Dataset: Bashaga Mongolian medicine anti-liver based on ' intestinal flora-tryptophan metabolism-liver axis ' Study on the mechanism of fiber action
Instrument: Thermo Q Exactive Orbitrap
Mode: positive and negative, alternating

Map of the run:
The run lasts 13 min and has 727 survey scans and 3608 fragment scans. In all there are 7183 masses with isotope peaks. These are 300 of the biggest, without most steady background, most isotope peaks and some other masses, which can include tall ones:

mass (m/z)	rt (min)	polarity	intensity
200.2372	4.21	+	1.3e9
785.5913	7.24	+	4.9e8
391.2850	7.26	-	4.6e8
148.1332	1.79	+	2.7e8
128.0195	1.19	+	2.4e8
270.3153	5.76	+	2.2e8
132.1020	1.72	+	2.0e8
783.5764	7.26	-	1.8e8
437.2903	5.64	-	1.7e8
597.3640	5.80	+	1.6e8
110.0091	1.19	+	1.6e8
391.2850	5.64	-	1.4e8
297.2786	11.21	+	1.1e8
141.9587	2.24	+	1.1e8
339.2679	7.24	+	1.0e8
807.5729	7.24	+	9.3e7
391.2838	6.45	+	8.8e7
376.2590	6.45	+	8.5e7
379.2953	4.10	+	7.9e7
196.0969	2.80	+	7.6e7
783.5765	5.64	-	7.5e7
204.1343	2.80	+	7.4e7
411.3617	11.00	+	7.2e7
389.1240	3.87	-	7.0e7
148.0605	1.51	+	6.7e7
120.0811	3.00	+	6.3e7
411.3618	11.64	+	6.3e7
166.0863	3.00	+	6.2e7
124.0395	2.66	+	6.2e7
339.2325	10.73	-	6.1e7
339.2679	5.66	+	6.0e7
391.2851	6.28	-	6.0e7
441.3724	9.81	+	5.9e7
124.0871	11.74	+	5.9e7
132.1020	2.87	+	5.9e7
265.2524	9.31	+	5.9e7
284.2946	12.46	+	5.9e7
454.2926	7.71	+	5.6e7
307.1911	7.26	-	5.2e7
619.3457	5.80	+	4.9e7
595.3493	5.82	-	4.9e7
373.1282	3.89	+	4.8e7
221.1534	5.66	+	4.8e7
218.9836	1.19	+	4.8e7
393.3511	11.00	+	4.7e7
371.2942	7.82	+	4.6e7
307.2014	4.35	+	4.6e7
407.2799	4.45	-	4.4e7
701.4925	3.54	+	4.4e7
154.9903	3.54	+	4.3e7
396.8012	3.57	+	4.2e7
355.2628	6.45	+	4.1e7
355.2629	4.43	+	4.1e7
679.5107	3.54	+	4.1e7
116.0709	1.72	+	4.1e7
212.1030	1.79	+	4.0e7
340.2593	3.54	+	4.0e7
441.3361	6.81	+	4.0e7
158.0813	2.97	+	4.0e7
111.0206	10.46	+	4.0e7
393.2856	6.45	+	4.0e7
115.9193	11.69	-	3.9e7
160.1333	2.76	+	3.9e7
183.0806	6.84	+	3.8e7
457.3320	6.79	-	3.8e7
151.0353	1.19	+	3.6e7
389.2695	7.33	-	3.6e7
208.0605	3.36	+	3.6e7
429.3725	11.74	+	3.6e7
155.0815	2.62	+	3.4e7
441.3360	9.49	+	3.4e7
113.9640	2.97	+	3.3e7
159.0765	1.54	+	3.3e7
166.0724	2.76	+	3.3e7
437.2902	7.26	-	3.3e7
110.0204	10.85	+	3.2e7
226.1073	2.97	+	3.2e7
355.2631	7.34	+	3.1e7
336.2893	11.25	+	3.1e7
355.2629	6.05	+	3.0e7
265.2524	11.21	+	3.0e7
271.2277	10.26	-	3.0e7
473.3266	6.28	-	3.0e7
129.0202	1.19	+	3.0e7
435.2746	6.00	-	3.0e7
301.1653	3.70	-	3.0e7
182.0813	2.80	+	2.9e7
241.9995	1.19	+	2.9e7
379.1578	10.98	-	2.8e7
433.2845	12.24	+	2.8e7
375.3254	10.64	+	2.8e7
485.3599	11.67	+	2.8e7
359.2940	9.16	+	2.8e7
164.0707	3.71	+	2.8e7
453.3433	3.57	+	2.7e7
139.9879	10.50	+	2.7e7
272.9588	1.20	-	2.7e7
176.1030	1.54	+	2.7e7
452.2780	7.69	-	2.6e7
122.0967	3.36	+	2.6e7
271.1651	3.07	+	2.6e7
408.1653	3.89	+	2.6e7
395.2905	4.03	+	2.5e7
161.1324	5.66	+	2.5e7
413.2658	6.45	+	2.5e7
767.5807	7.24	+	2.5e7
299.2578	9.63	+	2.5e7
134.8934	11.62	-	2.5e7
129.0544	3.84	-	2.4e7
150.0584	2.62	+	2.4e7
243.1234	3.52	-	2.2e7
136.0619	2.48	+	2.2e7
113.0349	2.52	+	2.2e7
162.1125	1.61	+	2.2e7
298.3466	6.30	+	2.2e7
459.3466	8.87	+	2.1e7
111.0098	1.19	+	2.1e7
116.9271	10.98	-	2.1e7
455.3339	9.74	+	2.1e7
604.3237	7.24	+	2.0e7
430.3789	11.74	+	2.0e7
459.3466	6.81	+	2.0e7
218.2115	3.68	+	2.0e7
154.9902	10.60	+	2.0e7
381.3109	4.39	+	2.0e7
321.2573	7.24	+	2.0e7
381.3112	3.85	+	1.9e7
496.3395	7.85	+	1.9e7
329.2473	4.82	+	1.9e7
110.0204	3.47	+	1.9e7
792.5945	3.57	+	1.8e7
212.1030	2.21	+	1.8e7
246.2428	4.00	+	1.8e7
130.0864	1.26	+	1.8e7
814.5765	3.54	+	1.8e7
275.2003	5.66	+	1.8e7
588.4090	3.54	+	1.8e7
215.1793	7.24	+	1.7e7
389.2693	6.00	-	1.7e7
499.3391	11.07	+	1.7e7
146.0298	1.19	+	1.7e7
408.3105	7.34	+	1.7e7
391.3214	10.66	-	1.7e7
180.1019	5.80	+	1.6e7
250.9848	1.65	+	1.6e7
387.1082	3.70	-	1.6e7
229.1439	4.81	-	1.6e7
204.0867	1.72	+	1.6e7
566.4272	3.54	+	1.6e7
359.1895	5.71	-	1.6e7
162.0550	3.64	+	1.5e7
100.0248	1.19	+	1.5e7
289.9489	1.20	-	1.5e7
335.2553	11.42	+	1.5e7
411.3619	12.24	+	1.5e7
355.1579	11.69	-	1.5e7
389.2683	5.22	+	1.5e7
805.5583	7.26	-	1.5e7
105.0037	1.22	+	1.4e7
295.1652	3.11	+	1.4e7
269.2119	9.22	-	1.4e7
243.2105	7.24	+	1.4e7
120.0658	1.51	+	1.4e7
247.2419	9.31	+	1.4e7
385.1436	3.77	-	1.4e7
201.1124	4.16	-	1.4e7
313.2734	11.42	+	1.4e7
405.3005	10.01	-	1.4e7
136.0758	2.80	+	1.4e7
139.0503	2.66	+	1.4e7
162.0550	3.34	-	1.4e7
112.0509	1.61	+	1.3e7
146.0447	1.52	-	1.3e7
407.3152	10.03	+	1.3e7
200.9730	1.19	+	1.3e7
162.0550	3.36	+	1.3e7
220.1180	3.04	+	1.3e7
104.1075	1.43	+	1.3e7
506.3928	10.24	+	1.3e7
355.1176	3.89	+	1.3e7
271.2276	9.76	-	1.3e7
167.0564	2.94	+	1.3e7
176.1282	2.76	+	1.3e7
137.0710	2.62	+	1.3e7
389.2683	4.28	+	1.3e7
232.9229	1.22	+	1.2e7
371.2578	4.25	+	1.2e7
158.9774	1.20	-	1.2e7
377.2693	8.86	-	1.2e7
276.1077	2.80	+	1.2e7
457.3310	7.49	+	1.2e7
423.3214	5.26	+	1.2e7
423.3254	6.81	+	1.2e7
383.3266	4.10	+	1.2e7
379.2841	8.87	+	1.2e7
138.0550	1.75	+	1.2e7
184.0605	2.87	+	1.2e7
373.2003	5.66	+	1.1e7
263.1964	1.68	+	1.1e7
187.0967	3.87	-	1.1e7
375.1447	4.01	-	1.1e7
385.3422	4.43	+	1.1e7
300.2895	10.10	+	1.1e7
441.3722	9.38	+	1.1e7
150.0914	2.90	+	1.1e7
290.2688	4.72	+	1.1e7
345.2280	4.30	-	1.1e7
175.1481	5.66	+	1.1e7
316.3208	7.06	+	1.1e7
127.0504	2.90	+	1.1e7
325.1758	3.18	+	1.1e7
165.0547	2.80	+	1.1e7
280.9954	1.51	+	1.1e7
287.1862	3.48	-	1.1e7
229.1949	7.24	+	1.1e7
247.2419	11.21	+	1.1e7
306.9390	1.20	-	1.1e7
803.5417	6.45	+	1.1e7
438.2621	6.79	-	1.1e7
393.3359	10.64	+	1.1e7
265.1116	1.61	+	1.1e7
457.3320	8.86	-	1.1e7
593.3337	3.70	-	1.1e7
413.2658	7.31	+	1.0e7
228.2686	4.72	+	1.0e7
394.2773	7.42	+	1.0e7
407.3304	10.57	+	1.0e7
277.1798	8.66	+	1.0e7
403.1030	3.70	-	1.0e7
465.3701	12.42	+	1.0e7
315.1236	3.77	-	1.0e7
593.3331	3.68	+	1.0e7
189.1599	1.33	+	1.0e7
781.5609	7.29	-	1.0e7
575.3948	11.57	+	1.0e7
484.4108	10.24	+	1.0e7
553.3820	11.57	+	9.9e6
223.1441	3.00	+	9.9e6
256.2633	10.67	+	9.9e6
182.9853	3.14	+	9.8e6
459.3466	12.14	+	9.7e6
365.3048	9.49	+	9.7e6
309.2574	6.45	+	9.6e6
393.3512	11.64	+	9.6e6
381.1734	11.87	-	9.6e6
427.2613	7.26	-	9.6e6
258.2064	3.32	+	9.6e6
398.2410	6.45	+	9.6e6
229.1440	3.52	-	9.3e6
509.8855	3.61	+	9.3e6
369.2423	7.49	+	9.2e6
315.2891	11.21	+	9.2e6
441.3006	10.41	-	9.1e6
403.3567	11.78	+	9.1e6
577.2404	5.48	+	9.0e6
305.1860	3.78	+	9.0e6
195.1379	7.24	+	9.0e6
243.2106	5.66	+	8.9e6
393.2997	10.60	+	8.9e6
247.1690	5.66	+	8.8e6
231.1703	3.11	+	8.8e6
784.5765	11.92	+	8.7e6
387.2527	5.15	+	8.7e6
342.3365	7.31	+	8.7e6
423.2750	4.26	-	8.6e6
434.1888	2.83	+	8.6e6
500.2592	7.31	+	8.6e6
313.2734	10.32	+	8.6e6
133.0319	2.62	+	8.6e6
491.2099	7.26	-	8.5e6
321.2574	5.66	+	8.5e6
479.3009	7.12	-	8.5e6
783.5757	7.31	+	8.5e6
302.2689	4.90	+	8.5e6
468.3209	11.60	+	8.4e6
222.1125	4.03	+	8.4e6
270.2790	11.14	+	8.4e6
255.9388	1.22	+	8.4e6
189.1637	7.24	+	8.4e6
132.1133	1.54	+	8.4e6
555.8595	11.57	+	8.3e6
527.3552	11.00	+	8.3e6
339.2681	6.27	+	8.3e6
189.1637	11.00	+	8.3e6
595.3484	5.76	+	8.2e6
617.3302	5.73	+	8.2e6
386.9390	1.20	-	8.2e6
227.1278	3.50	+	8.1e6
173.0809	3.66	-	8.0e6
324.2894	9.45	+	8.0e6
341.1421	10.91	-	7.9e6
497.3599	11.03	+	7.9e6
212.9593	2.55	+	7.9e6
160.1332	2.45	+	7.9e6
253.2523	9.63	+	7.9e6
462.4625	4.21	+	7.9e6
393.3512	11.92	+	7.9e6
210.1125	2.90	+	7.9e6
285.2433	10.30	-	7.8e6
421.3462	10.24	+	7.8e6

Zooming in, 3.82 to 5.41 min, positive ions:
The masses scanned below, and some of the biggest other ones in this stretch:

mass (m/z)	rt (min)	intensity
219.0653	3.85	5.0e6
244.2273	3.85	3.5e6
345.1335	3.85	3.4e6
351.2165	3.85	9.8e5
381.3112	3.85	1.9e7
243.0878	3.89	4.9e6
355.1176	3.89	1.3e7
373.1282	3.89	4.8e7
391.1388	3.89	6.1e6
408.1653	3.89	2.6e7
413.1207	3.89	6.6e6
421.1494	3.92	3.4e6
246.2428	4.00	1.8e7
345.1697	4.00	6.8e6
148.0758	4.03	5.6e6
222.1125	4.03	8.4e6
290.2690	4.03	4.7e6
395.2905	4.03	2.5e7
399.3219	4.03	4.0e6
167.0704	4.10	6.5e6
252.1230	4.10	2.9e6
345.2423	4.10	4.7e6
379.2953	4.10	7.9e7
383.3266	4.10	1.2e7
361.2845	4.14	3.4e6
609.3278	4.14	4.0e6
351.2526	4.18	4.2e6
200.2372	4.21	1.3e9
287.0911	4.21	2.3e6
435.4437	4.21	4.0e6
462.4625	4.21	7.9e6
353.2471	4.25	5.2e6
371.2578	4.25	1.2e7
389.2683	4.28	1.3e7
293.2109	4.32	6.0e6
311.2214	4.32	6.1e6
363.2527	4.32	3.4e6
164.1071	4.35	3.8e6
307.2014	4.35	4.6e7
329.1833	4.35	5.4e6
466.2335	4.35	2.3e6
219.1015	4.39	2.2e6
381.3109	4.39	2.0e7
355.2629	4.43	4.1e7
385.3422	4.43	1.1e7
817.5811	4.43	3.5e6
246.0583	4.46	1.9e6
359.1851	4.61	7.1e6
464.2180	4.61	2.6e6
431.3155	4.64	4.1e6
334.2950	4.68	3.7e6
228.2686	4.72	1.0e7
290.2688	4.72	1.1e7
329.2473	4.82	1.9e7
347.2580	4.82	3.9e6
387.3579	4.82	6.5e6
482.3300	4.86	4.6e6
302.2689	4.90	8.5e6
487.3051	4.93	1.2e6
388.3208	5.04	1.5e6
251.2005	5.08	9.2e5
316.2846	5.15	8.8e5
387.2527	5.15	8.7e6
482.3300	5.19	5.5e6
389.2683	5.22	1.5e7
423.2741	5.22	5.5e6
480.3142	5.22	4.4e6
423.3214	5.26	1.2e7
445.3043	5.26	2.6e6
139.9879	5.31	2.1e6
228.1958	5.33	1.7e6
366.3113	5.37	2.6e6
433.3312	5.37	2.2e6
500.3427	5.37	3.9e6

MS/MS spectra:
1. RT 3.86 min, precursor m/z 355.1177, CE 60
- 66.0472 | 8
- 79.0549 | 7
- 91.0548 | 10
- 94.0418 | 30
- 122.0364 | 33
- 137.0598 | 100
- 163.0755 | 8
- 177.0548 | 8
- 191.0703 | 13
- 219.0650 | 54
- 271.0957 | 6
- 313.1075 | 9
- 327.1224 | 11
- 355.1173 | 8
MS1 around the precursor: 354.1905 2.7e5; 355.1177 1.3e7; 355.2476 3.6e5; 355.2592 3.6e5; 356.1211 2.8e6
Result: The ion is C20H19O6+.
Annotated peaks:
355.1173 = precursor
313.1075 = C18H17O5+ (C2H2O lost)
191.0703 = C11H11O3+ (C9H8O3 lost)
177.0548 = C10H9O3+ (C10H10O3 lost)
163.0755 = C10H11O2+ (C10H8O4 lost)
137.0598 = C8H9O2+
122.0364 = C7H6O2+•
94.0418 = C6H6O+•
91.0548 = C7H7+
79.0549 = C6H7+

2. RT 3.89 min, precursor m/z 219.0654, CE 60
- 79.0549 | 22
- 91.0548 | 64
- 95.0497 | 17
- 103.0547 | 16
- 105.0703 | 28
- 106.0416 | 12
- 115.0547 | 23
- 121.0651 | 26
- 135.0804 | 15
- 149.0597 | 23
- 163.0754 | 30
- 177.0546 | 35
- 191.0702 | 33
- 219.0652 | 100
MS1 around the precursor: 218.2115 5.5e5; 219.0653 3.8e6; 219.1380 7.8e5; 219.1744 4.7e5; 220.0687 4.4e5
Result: The ion is C12H11O4+.
Annotated peaks:
219.0652 = precursor
191.0702 = C11H11O3+ (CO lost)
177.0546 = C10H9O3+ (C2H2O lost)
163.0754 = C10H11O2+ (C2O2 lost)
149.0597 = C9H9O2+ (C3H2O2 lost)
135.0804 = C9H11O+ (C3O3 lost)
121.0651 = C8H9O+ (C4H2O3 lost)
115.0547 = C9H7+ (C3H4O4 lost)
106.0416 = C7H6O+•
105.0703 = C8H9+ (C4H2O4 lost)
103.0547 = C8H7+ (C4H4O4 lost)
95.0497 = C6H7O+ (C6H4O3 lost)
91.0548 = C7H7+ (C5H4O4 lost)
79.0549 = C6H7+ (C6H4O4 lost)

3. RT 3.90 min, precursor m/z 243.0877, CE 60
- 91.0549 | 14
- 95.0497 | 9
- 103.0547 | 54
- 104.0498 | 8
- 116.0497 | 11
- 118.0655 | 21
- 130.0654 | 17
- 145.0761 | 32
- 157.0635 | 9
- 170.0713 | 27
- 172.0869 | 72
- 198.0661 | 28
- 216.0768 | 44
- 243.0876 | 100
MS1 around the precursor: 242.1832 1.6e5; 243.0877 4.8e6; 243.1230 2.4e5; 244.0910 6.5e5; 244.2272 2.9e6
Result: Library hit: lumichrome; C12H10N4O2; [M+H]+; Cc1cc2nc3[nH]c(=O)[nH]c(=O)c3nc2cc1C. Compound class: Organoheterocyclic compounds / Pteridines and derivatives.
Annotated peaks:
243.0876 = precursor
216.0768 = C11H10N3O2+ (HCN lost)
198.0661 = C11H8N3O+ (CH3NO lost)
172.0869 = C10H10N3+ (C2HNO2 lost)
170.0713 = C10H8N3+ (C2H3NO2 lost)
157.0635 = C9H7N3+•
145.0761 = C9H9N2+ (C3H2N2O2 lost)
130.0654 = C9H8N+ (C3H3N3O2 lost)
118.0655 = C8H8N+ (C4H3N3O2 lost)
116.0497 = C8H6N+ (C4H5N3O2 lost)
104.0498 = C7H6N+ (C5H5N3O2 lost)
103.0547 = C8H7+ (C4H4N4O2 lost)
95.0497 = C6H7O+ (C6H4N4O lost)
91.0549 = C7H7+ (C5H4N4O2 lost)

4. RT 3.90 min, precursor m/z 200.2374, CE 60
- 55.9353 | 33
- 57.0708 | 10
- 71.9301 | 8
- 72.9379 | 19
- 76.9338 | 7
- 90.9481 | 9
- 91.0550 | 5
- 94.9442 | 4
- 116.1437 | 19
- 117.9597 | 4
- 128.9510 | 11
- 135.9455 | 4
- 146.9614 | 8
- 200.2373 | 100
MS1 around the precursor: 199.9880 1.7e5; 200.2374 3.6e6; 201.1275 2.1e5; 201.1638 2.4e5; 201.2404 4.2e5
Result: Tentative composition C13H30N+.

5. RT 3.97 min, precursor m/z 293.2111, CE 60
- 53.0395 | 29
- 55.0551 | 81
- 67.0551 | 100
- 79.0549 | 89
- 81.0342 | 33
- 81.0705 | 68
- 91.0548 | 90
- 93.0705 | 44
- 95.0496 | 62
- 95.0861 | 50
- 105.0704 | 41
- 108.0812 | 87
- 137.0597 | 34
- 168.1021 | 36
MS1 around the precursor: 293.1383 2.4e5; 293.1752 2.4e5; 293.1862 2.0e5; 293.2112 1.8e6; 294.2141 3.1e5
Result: Ion C18H29O3+, likely [M+H]+ of C18H28O3; structure open.
Annotated peaks:
137.0597 = C8H9O2+ (C10H20O lost)
105.0704 = C8H9+ (C10H20O3 lost)
95.0861 = C7H11+ (C11H18O3 lost)
95.0496 = C6H7O+ (C12H22O2 lost)
93.0705 = C7H9+
91.0548 = C7H7+
81.0705 = C6H9+
81.0342 = C5H5O+
79.0549 = C6H7+
67.0551 = C5H7+
55.0551 = C4H7+
53.0395 = C4H5+

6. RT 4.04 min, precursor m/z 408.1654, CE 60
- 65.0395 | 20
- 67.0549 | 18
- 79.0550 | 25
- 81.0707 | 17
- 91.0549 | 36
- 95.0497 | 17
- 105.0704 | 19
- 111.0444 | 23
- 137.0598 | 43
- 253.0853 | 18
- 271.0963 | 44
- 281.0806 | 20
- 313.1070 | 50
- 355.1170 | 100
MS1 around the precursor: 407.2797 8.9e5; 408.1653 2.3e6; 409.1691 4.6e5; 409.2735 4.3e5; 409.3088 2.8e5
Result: Ion C20H26NO8+, likely [M+NH4]+ of C20H22O8; structure open.
Annotated peaks:
137.0598 = C8H9O2+
111.0444 = C6H7O2+
105.0704 = C8H9+
95.0497 = C6H7O+
91.0549 = C7H7+
81.0707 = C6H9+
79.0550 = C6H7+
67.0549 = C5H7+
65.0395 = C5H5+

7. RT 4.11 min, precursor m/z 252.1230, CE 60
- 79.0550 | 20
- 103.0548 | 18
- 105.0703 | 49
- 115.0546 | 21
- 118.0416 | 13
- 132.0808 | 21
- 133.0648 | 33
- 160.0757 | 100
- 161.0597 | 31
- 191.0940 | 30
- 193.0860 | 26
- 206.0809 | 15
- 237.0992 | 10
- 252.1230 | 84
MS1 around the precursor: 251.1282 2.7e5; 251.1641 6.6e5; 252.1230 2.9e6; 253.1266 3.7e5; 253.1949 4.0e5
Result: The ion is C13H18NO4+.
Annotated peaks:
252.1230 = precursor
193.0860 = C11H13O3+ (C2H5NO lost)
191.0940 = C11H13NO2+•
161.0597 = C10H9O2+ (C3H9NO2 lost)
160.0757 = C10H10NO+ (C3H8O3 lost)
133.0648 = C9H9O+ (C4H9NO3 lost)
132.0808 = C9H10N+ (C4H8O4 lost)
118.0416 = C8H6O+•
115.0546 = C9H7+ (C4H11NO4 lost)
105.0703 = C8H9+ (C5H9NO4 lost)
103.0548 = C8H7+ (C5H11NO4 lost)
79.0550 = C6H7+ (C7H11NO4 lost)

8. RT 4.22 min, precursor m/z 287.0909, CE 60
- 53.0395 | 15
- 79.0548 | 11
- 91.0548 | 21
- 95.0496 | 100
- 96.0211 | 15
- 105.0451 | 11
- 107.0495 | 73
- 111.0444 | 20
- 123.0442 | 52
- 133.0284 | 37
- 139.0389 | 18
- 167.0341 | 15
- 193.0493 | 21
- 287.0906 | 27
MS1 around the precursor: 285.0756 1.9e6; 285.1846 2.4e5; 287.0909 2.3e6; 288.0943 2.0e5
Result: Ion C16H15O5+, likely [M+H]+ of C16H14O5; structure open.
Annotated peaks:
287.0906 = precursor
167.0341 = C8H7O4+ (C8H8O lost)
139.0389 = C7H7O3+ (C9H8O2 lost)
133.0284 = C8H5O2+ (C8H10O3 lost)
123.0442 = C7H7O2+ (C9H8O3 lost)
111.0444 = C6H7O2+ (C10H8O3 lost)
107.0495 = C7H7O+ (C9H8O4 lost)
96.0211 = C5H4O2+•
95.0496 = C6H7O+ (C10H8O4 lost)
91.0548 = C7H7+ (C9H8O5 lost)
79.0548 = C6H7+
53.0395 = C4H5+
Chance of each structure for C16H14O5 [M+H]+:
36% Dihydroglycitein, COc1cc2c(cc1O)OCC(c1ccc(O)cc1)C2=O
5% COc1cc2c(cc1O)C(=O)C(c1ccc(O)cc1)CO2 (in silico)
5% Cc1c(O)c(O)cc2c1C(=O)C(c1ccc(O)cc1)CO2
54% not listed

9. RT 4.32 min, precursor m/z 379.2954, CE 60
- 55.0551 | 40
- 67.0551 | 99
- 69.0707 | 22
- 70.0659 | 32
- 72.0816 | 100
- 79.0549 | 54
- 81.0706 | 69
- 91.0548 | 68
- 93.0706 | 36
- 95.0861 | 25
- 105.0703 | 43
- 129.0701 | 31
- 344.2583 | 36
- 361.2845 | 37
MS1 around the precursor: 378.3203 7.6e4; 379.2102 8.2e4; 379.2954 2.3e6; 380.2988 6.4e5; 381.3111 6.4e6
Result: Tentative composition C22H39N2O3+. A better scan would help confirm this.
Annotated peaks:
129.0701 = C10H9+
105.0703 = C8H9+
95.0861 = C7H11+
93.0706 = C7H9+
91.0548 = C7H7+
81.0706 = C6H9+
79.0549 = C6H7+
72.0816 = C4H10N+
70.0659 = C4H8N+
69.0707 = C5H9+
67.0551 = C5H7+
55.0551 = C4H7+

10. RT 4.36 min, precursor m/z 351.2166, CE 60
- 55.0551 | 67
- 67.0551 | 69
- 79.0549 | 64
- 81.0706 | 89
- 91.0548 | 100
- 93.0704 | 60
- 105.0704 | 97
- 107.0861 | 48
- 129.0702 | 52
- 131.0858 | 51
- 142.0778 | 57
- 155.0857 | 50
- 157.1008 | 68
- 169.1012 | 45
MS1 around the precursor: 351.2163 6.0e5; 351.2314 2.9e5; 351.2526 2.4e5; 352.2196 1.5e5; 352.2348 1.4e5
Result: Ion C20H31O5+, likely [M+H]+ of C20H30O5; structure open.
Annotated peaks:
169.1012 = C13H13+
155.0857 = C12H11+
142.0778 = C11H10+•
131.0858 = C10H11+
129.0702 = C10H9+
107.0861 = C8H11+
105.0704 = C8H9+
93.0704 = C7H9+
91.0548 = C7H7+
81.0706 = C6H9+
79.0549 = C6H7+
67.0551 = C5H7+
55.0551 = C4H7+

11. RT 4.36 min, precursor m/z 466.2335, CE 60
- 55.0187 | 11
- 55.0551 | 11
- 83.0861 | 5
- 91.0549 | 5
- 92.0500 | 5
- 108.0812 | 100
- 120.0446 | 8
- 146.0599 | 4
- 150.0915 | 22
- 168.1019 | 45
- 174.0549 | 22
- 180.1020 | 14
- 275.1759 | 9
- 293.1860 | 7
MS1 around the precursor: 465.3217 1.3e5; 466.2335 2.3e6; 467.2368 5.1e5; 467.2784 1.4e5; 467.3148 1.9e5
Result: Tentative composition C26H32N3O5+.
Annotated peaks:
275.1759 = C16H23N2O2+ (C10H9NO3 lost)
180.1020 = C10H14NO2+
174.0549 = C10H8NO2+
168.1019 = C9H14NO2+
150.0915 = C9H12NO+
146.0599 = C9H8NO+
120.0446 = C7H6NO+
108.0812 = C7H10N+
92.0500 = C6H6N+
91.0549 = C7H7+
83.0861 = C6H11+
55.0551 = C4H7+
55.0187 = C3H3O+

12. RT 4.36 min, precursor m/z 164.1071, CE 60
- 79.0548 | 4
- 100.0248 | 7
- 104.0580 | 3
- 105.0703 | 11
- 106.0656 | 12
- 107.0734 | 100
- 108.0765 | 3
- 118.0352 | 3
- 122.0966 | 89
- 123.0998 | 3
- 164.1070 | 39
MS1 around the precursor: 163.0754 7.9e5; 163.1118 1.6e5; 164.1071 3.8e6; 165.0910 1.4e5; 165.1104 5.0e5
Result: Ion C10H14NO+, likely [M+H]+ of C10H13NO; structure open. Class: Benzene and substituted derivatives.
Annotated peaks:
164.1070 = precursor
122.0966 = C8H12N+ (C2H2O lost)
107.0734 = C7H9N+•
106.0656 = C7H8N+ (C3H6O lost)
105.0703 = C8H9+ (C2H5NO lost)
79.0548 = C6H7+ (C4H7NO lost)
Chance of each structure for C10H13NO [M+H]+:
5% N-(2,4-Dimethylphenyl)acetamide, CC(=O)Nc1ccc(C)cc1C
5% N-(5-methyl-3-methylidenecyclohexa-1,5-dien-1-yl)acetamide, C=C1C=C(NC(C)=O)C=C(C)C1
3% N-(3,4-dimethylphenyl)acetamide, CC(=O)Nc1ccc(C)c(C)c1
87% not listed

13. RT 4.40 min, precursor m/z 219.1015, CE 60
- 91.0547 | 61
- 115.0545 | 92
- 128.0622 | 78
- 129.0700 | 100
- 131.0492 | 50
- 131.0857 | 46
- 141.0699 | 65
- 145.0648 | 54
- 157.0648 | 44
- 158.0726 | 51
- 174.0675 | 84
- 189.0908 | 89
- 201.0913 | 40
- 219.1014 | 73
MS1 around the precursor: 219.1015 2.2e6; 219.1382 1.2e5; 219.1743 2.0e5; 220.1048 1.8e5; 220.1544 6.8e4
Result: The ion is C13H15O3+.
Annotated peaks:
219.1014 = precursor
201.0913 = C13H13O2+ (H2O lost)
174.0675 = C11H10O2+•
158.0726 = C11H10O+•
157.0648 = C11H9O+ (C2H6O2 lost)
145.0648 = C10H9O+ (C3H6O2 lost)
141.0699 = C11H9+ (C2H6O3 lost)
131.0857 = C10H11+ (C3H4O3 lost)
131.0492 = C9H7O+ (C4H8O2 lost)
129.0700 = C10H9+ (C3H6O3 lost)
128.0622 = C10H8+•
115.0545 = C9H7+ (C4H8O3 lost)
91.0547 = C7H7+ (C6H8O3 lost)

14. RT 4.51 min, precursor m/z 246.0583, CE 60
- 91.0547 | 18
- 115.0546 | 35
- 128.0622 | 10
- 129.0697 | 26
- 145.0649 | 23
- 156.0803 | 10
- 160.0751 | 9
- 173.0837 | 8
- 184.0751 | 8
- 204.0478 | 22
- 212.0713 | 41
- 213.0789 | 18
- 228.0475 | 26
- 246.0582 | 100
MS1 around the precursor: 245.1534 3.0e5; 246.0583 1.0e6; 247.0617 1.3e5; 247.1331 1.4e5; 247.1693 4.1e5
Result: Tentative composition C13H12NO2S+.
Annotated peaks:
246.0582 = precursor
213.0789 = C13H11NO2+•
212.0713 = C13H10NO2+ (H2S lost)
204.0478 = C11H10NOS+ (C2H2O lost)
173.0837 = C11H11NO+•
145.0649 = C10H9O+ (C3H3NOS lost)
129.0697 = C10H9+ (C3H3NO2S lost)
128.0622 = C10H8+•
115.0546 = C9H7+ (C4H5NO2S lost)
91.0547 = C7H7+ (C6H5NO2S lost)

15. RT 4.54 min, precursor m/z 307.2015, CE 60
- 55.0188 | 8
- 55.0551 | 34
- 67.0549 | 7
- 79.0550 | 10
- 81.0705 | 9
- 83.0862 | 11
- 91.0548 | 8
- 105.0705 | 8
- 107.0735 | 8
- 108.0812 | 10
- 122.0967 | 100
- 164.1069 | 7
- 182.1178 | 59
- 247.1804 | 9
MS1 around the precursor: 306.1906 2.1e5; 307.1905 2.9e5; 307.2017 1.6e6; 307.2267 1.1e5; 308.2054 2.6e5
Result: Tentative composition C17H27N2O3+.
Annotated peaks:
182.1178 = C10H16NO2+ (C7H11NO lost)
164.1069 = C10H14NO+ (C7H13NO2 lost)
122.0967 = C8H12N+ (C9H15NO3 lost)
108.0812 = C7H10N+ (C10H17NO3 lost)
105.0705 = C8H9+
91.0548 = C7H7+
83.0862 = C6H11+
81.0705 = C6H9+
79.0550 = C6H7+
67.0549 = C5H7+
55.0551 = C4H7+
55.0188 = C3H3O+

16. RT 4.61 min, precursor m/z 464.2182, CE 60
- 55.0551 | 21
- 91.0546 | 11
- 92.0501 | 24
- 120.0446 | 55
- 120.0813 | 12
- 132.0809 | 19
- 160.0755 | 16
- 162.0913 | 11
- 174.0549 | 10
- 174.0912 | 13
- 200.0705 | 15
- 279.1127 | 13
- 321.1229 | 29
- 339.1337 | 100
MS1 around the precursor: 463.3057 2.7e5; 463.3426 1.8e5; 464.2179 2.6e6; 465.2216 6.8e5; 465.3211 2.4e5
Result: Small ions: 132.0809 C9H10N+, 120.0813 C8H10N+, 120.0446 C7H6NO+, 92.0501 C6H6N+, 91.0546 C7H7+.

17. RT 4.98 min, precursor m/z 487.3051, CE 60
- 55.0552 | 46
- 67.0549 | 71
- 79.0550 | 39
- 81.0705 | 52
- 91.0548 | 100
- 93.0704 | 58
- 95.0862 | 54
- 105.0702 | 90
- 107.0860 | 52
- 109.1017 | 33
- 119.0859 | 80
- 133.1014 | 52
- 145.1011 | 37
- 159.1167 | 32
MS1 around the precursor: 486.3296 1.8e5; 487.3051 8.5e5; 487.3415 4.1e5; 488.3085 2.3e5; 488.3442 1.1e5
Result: Precursor ion composition C29H43O6+; no structure assigned.
Annotated peaks:
159.1167 = C12H15+
145.1011 = C11H13+
133.1014 = C10H13+
119.0859 = C9H11+
109.1017 = C8H13+
107.0860 = C8H11+
105.0702 = C8H9+
95.0862 = C7H11+
93.0704 = C7H9+
91.0548 = C7H7+
81.0705 = C6H9+
79.0550 = C6H7+
67.0549 = C5H7+
55.0552 = C4H7+

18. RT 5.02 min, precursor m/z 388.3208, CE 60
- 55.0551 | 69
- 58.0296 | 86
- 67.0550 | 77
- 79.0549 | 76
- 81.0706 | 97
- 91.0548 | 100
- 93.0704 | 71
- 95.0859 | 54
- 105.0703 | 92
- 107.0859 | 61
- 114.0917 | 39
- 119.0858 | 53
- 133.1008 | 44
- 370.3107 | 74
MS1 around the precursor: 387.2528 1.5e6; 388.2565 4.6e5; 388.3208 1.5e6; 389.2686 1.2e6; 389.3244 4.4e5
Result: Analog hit: Methyl Deoxycholate | COC(=O)CCC(C)C1CCC2C3CCC4CC(O)CCC4(C)C3CC(O)C12C | [M+H-H2O]+ | delta -0.9840 | +HN -O. Ion formula C25H42NO2+. The formula is firmer than the structure.
Annotated peaks:
133.1008 = C10H13+
119.0858 = C9H11+
114.0917 = C6H12NO+
107.0859 = C8H11+
105.0703 = C8H9+
95.0859 = C7H11+
93.0704 = C7H9+
91.0548 = C7H7+
81.0706 = C6H9+
79.0549 = C6H7+
67.0550 = C5H7+
55.0551 = C4H7+

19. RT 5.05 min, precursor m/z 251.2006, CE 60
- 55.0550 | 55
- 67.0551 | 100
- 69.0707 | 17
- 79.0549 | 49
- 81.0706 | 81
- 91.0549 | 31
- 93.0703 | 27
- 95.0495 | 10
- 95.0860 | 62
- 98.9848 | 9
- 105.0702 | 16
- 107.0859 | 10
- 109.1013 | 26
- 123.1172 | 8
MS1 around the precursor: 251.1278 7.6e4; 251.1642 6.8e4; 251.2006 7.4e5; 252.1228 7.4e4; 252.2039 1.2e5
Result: The ion is C16H27O2+. Class: Fatty Acyls.
Annotated peaks:
123.1172 = C9H15+ (C7H12O2 lost)
109.1013 = C8H13+ (C8H14O2 lost)
107.0859 = C8H11+ (C8H16O2 lost)
105.0702 = C8H9+ (C8H18O2 lost)
95.0860 = C7H11+ (C9H16O2 lost)
95.0495 = C6H7O+ (C10H20O lost)
93.0703 = C7H9+ (C9H18O2 lost)
91.0549 = C7H7+ (C9H20O2 lost)
81.0706 = C6H9+ (C10H18O2 lost)
79.0549 = C6H7+ (C10H20O2 lost)
69.0707 = C5H9+ (C11H18O2 lost)
67.0551 = C5H7+ (C11H20O2 lost)
55.0550 = C4H7+ (C12H20O2 lost)

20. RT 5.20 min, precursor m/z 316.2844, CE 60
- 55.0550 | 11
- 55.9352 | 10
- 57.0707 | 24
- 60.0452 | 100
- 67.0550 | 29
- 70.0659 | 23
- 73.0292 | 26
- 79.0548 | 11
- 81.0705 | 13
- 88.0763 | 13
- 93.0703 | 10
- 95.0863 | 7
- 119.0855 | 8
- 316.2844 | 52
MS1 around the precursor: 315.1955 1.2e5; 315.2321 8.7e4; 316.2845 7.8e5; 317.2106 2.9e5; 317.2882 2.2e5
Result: The ion is C18H38NO3+.
Annotated peaks:
316.2844 = precursor
119.0855 = C9H11+
95.0863 = C7H11+
93.0703 = C7H9+
88.0763 = C4H10NO+
81.0705 = C6H9+
79.0548 = C6H7+
73.0292 = C3H5O2+
70.0659 = C4H8N+
67.0550 = C5H7+
60.0452 = C2H6NO+
57.0707 = C4H9+
55.0550 = C4H7+

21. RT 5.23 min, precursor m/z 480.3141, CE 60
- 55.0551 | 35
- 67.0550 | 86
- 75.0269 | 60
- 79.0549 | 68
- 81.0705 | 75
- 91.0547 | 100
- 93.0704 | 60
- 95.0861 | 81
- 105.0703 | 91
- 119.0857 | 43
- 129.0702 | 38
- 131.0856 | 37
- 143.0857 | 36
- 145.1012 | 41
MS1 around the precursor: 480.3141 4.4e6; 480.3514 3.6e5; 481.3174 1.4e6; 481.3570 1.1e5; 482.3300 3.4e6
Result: Ion C27H46NO4S+, likely [M+H]+ of C27H45NO4S; structure open.
Annotated peaks:
145.1012 = C11H13+
143.0857 = C11H11+
131.0856 = C10H11+
129.0702 = C10H9+
119.0857 = C9H11+
105.0703 = C8H9+
95.0861 = C7H11+
93.0704 = C7H9+
91.0547 = C7H7+
81.0705 = C6H9+
79.0549 = C6H7+
75.0269 = C3H7S+
67.0550 = C5H7+
55.0551 = C4H7+
Chance of each structure for C27H45NO4S [M+H]+:
16% CSCCNC(=O)CCC(C)C1CCC2C3C(O)CC4CC(O)CCC4(C)C3CC(=O)C12C (in silico)
4% CSCCNC(=O)CCC(C)C1CCC2C3C(=O)C(O)C4CC(O)CCC4(C)C3CCC12C (in silico)
80% not listed

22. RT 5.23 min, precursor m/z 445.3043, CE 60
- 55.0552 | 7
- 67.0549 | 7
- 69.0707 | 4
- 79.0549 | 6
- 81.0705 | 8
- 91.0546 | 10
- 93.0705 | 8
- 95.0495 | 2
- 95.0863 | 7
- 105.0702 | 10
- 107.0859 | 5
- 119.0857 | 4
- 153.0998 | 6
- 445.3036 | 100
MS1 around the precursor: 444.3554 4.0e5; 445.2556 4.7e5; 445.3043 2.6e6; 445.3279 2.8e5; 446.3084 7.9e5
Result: Small ions: 119.0857 C9H11+, 107.0859 C8H11+, 105.0702 C8H9+, 95.0863 C7H11+, 95.0495 C6H7O+, 93.0705 C7H9+, 91.0546 C7H7+, 81.0705 C6H9+, 79.0549 C6H7+, 69.0707 C5H9+, 67.0549 C5H7+.

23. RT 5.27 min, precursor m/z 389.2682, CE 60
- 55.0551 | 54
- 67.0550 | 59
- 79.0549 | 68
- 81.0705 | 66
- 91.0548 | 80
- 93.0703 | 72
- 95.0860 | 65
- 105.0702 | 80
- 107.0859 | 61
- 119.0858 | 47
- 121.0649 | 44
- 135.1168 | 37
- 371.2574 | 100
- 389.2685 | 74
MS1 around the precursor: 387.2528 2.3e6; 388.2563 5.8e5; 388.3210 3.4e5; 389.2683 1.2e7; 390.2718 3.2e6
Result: The ion is C24H37O4+.
Annotated peaks:
389.2685 = precursor
135.1168 = C10H15+
121.0649 = C8H9O+
119.0858 = C9H11+
107.0859 = C8H11+
105.0702 = C8H9+
95.0860 = C7H11+
93.0703 = C7H9+
91.0548 = C7H7+
81.0705 = C6H9+
79.0549 = C6H7+
67.0550 = C5H7+
55.0551 = C4H7+
Chance of each structure for C24H36O4 [M+H]+:
10% 3beta-Hydroxy-7-oxochol-5-en-24-oic Acid, CC(CCC(=O)O)C1CCC2C3C(=O)C=C4CC(O)CCC4(C)C3CCC12C
7% 3,6-Diketocholanic acid, CC(CCC(=O)O)C1CCC2C3CC(=O)C4CC(=O)CCC4(C)C3CCC12C
4% 3beta-Hydroxy-11-oxo-5beta-chol-8-en-24-oic Acid, CC(CCC(=O)O)C1CCC2C3=C(C(=O)CC21C)C1(C)CCC(O)CC1CC3
79% not listed

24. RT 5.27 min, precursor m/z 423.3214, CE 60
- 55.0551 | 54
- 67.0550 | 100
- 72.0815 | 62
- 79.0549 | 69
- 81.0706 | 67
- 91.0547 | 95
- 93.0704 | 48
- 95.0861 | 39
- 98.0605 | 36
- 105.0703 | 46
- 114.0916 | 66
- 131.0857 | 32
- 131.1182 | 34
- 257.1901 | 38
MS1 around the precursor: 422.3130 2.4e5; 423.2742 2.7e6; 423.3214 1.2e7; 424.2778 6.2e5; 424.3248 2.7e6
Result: Tentative composition C24H43N2O4+.
Annotated peaks:
131.1182 = C6H15N2O+
131.0857 = C10H11+
114.0916 = C6H12NO+
105.0703 = C8H9+
98.0605 = C5H8NO+
95.0861 = C7H11+
93.0704 = C7H9+
91.0547 = C7H7+
81.0706 = C6H9+
79.0549 = C6H7+
72.0815 = C4H10N+
67.0550 = C5H7+
55.0551 = C4H7+

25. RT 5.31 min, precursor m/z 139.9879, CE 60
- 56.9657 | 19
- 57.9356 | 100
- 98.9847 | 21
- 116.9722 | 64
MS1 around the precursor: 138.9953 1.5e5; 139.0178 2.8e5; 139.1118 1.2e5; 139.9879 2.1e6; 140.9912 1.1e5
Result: Likely inorganic or metal-containing ion.

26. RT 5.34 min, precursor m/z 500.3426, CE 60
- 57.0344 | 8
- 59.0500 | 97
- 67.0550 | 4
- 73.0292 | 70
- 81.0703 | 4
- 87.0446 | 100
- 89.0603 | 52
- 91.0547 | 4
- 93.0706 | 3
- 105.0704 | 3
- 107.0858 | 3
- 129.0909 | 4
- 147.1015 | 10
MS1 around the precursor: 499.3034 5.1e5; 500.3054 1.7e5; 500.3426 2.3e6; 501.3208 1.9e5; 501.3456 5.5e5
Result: Tentative composition C23H50NO10+. This spectrum alone may not be enough to confirm it.
Annotated peaks:
147.1015 = C7H15O3+
129.0909 = C7H13O2+
89.0603 = C4H9O2+
87.0446 = C4H7O2+
73.0292 = C3H5O2+
59.0500 = C3H7O+
57.0344 = C3H5O+
Chance of each structure for C23H46O10 [M+NH4]+:
27% CCCCCCC(=O)OCCOCCOCCOCCOCCOCCOCCOCCO
73% not listed

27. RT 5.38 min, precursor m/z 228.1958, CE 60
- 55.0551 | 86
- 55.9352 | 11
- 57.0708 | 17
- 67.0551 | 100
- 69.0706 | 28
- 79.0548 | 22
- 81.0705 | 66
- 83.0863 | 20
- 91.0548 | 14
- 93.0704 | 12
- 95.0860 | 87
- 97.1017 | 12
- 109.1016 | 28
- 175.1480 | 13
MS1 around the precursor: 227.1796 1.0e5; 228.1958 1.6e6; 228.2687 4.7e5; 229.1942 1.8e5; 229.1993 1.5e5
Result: The ion is C13H26NO2+.
Annotated peaks:
175.1480 = C13H19+ (2 H2O + NH3 lost)
109.1016 = C8H13+ (C5H13NO2 lost)
97.1017 = C7H13+ (C6H13NO2 lost)
95.0860 = C7H11+ (C6H15NO2 lost)
93.0704 = C7H9+
91.0548 = C7H7+
83.0863 = C6H11+ (C7H15NO2 lost)
81.0705 = C6H9+ (C7H17NO2 lost)
79.0548 = C6H7+
69.0706 = C5H9+ (C8H17NO2 lost)
67.0551 = C5H7+ (C8H19NO2 lost)
57.0708 = C4H9+ (C9H17NO2 lost)
55.0551 = C4H7+ (C9H19NO2 lost)

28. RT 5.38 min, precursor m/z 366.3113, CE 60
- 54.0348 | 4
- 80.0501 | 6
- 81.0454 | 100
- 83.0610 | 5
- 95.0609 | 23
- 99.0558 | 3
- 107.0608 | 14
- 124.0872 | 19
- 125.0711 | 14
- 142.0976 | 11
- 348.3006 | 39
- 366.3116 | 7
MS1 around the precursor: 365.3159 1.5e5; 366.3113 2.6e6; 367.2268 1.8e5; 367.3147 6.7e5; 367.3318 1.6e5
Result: Ion C21H40N3O2+, likely [M+H]+ of C21H39N3O2; structure open.
Annotated peaks:
366.3116 = precursor
142.0976 = C6H12N3O+
125.0711 = C6H9N2O+
124.0872 = C6H10N3+
107.0608 = C6H7N2+
95.0609 = C5H7N2+
83.0610 = C4H7N2+
81.0454 = C4H5N2+
80.0501 = C5H6N+
Chance of each structure for C21H39N3O2 [M+H]+:
17% CCCCCCCCCCCCCCC(=O)NC(CO)Cc1cnc[nH]1 (in silico)
83% not listed

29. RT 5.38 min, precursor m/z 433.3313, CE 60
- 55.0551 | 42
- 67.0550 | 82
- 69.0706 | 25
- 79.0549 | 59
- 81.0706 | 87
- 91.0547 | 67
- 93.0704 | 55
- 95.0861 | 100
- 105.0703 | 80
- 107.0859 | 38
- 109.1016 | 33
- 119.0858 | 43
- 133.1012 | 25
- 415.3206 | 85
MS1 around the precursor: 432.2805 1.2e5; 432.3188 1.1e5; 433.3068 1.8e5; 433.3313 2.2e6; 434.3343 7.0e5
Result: The ion is C27H45O4+.
Annotated peaks:
133.1012 = C10H13+
119.0858 = C9H11+
109.1016 = C8H13+
107.0859 = C8H11+
105.0703 = C8H9+
95.0861 = C7H11+
93.0704 = C7H9+
91.0547 = C7H7+
81.0706 = C6H9+
79.0549 = C6H7+
69.0706 = C5H9+
67.0550 = C5H7+
55.0551 = C4H7+
Chance of each structure for C27H44O4 [M+H]+:
40% Calcitetrol, C=C1C(=CC=C2CCCC3(C)C2CCC3C(C)CCC(O)C(C)(C)O)CC(O)CC1O
60% not listed

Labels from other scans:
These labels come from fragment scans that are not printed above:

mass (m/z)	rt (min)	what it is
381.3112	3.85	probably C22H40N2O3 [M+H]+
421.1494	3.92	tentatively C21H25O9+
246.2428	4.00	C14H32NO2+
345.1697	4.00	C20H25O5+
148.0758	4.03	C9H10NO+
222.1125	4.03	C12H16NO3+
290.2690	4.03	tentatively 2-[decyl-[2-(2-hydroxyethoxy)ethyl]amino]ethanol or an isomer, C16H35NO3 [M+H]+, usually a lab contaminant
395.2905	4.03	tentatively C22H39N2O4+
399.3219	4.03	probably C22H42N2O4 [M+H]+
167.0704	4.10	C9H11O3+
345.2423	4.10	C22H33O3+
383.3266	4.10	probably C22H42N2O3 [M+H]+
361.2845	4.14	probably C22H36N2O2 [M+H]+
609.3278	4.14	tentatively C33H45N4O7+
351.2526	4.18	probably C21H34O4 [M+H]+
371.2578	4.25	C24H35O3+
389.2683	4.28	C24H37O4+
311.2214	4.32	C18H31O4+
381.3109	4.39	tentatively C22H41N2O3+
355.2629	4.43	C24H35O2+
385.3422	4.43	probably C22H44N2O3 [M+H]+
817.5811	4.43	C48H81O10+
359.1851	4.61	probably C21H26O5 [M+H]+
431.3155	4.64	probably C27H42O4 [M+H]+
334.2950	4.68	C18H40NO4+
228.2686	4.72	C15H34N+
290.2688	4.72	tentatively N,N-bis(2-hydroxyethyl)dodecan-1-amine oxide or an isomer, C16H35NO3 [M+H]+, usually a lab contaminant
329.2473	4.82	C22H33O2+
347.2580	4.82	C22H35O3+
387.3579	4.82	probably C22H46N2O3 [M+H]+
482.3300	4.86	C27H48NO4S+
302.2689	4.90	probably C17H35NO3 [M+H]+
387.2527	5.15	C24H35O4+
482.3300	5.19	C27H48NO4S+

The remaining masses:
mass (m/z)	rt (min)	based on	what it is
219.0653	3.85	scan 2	C12H11O4+
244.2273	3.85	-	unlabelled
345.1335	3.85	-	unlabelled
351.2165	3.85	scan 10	probably C20H30O5 [M+H]+
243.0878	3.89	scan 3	putatively lumichrome, C12H10N4O2 [M+H]+
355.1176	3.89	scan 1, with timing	probably [M+H-2H2O]+ of the molecule that gives 408.1653 (C20H22O8)
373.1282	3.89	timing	probably [M+H-H2O]+ of the molecule that gives 408.1653 (C20H22O8)
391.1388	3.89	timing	probably [M+H]+ of the molecule that gives 408.1653 (C20H22O8)
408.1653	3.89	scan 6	probably C20H22O8 [M+NH4]+
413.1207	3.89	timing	probably [M+Na]+ of the molecule that gives 408.1653 (C20H22O8)
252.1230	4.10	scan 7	C13H18NO4+
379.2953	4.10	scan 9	tentatively C22H39N2O3+
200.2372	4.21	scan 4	tentatively C13H30N+
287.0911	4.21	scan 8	probably C16H14O5 [M+H]+
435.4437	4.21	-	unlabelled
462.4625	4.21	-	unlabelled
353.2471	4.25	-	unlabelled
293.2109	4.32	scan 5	probably C18H28O3 [M+H]+
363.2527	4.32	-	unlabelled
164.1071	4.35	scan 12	probably C10H13NO [M+H]+
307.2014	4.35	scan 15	tentatively C17H27N2O3+
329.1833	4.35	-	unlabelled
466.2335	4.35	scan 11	tentatively C26H32N3O5+
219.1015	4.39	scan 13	C13H15O3+
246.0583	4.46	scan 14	tentatively C13H12NO2S+
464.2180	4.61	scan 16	unlabelled
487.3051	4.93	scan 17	C29H43O6+
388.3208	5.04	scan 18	C25H42NO2+
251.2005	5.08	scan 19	C16H27O2+
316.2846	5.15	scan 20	C18H38NO3+
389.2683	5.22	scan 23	C24H37O4+
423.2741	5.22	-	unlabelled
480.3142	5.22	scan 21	probably C27H45NO4S [M+H]+
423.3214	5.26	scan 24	tentatively C24H43N2O4+
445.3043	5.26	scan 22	unlabelled
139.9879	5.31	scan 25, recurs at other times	probably an inorganic or metal-containing ion (perhaps background, or a peak's tail)
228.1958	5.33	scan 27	C13H26NO2+
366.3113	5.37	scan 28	probably C21H39N3O2 [M+H]+
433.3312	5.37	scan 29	C27H45O4+
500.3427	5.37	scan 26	tentatively C23H50NO10+

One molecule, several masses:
- At 3.89 min, 5 masses probably come from one molecule, C20H22O8: 408.1653 [M+NH4]+, 391.1388 [M+H]+, 413.1207 [M+Na]+, 373.1282 [M+H-H2O]+ and 355.1176 [M+H-2H2O]+.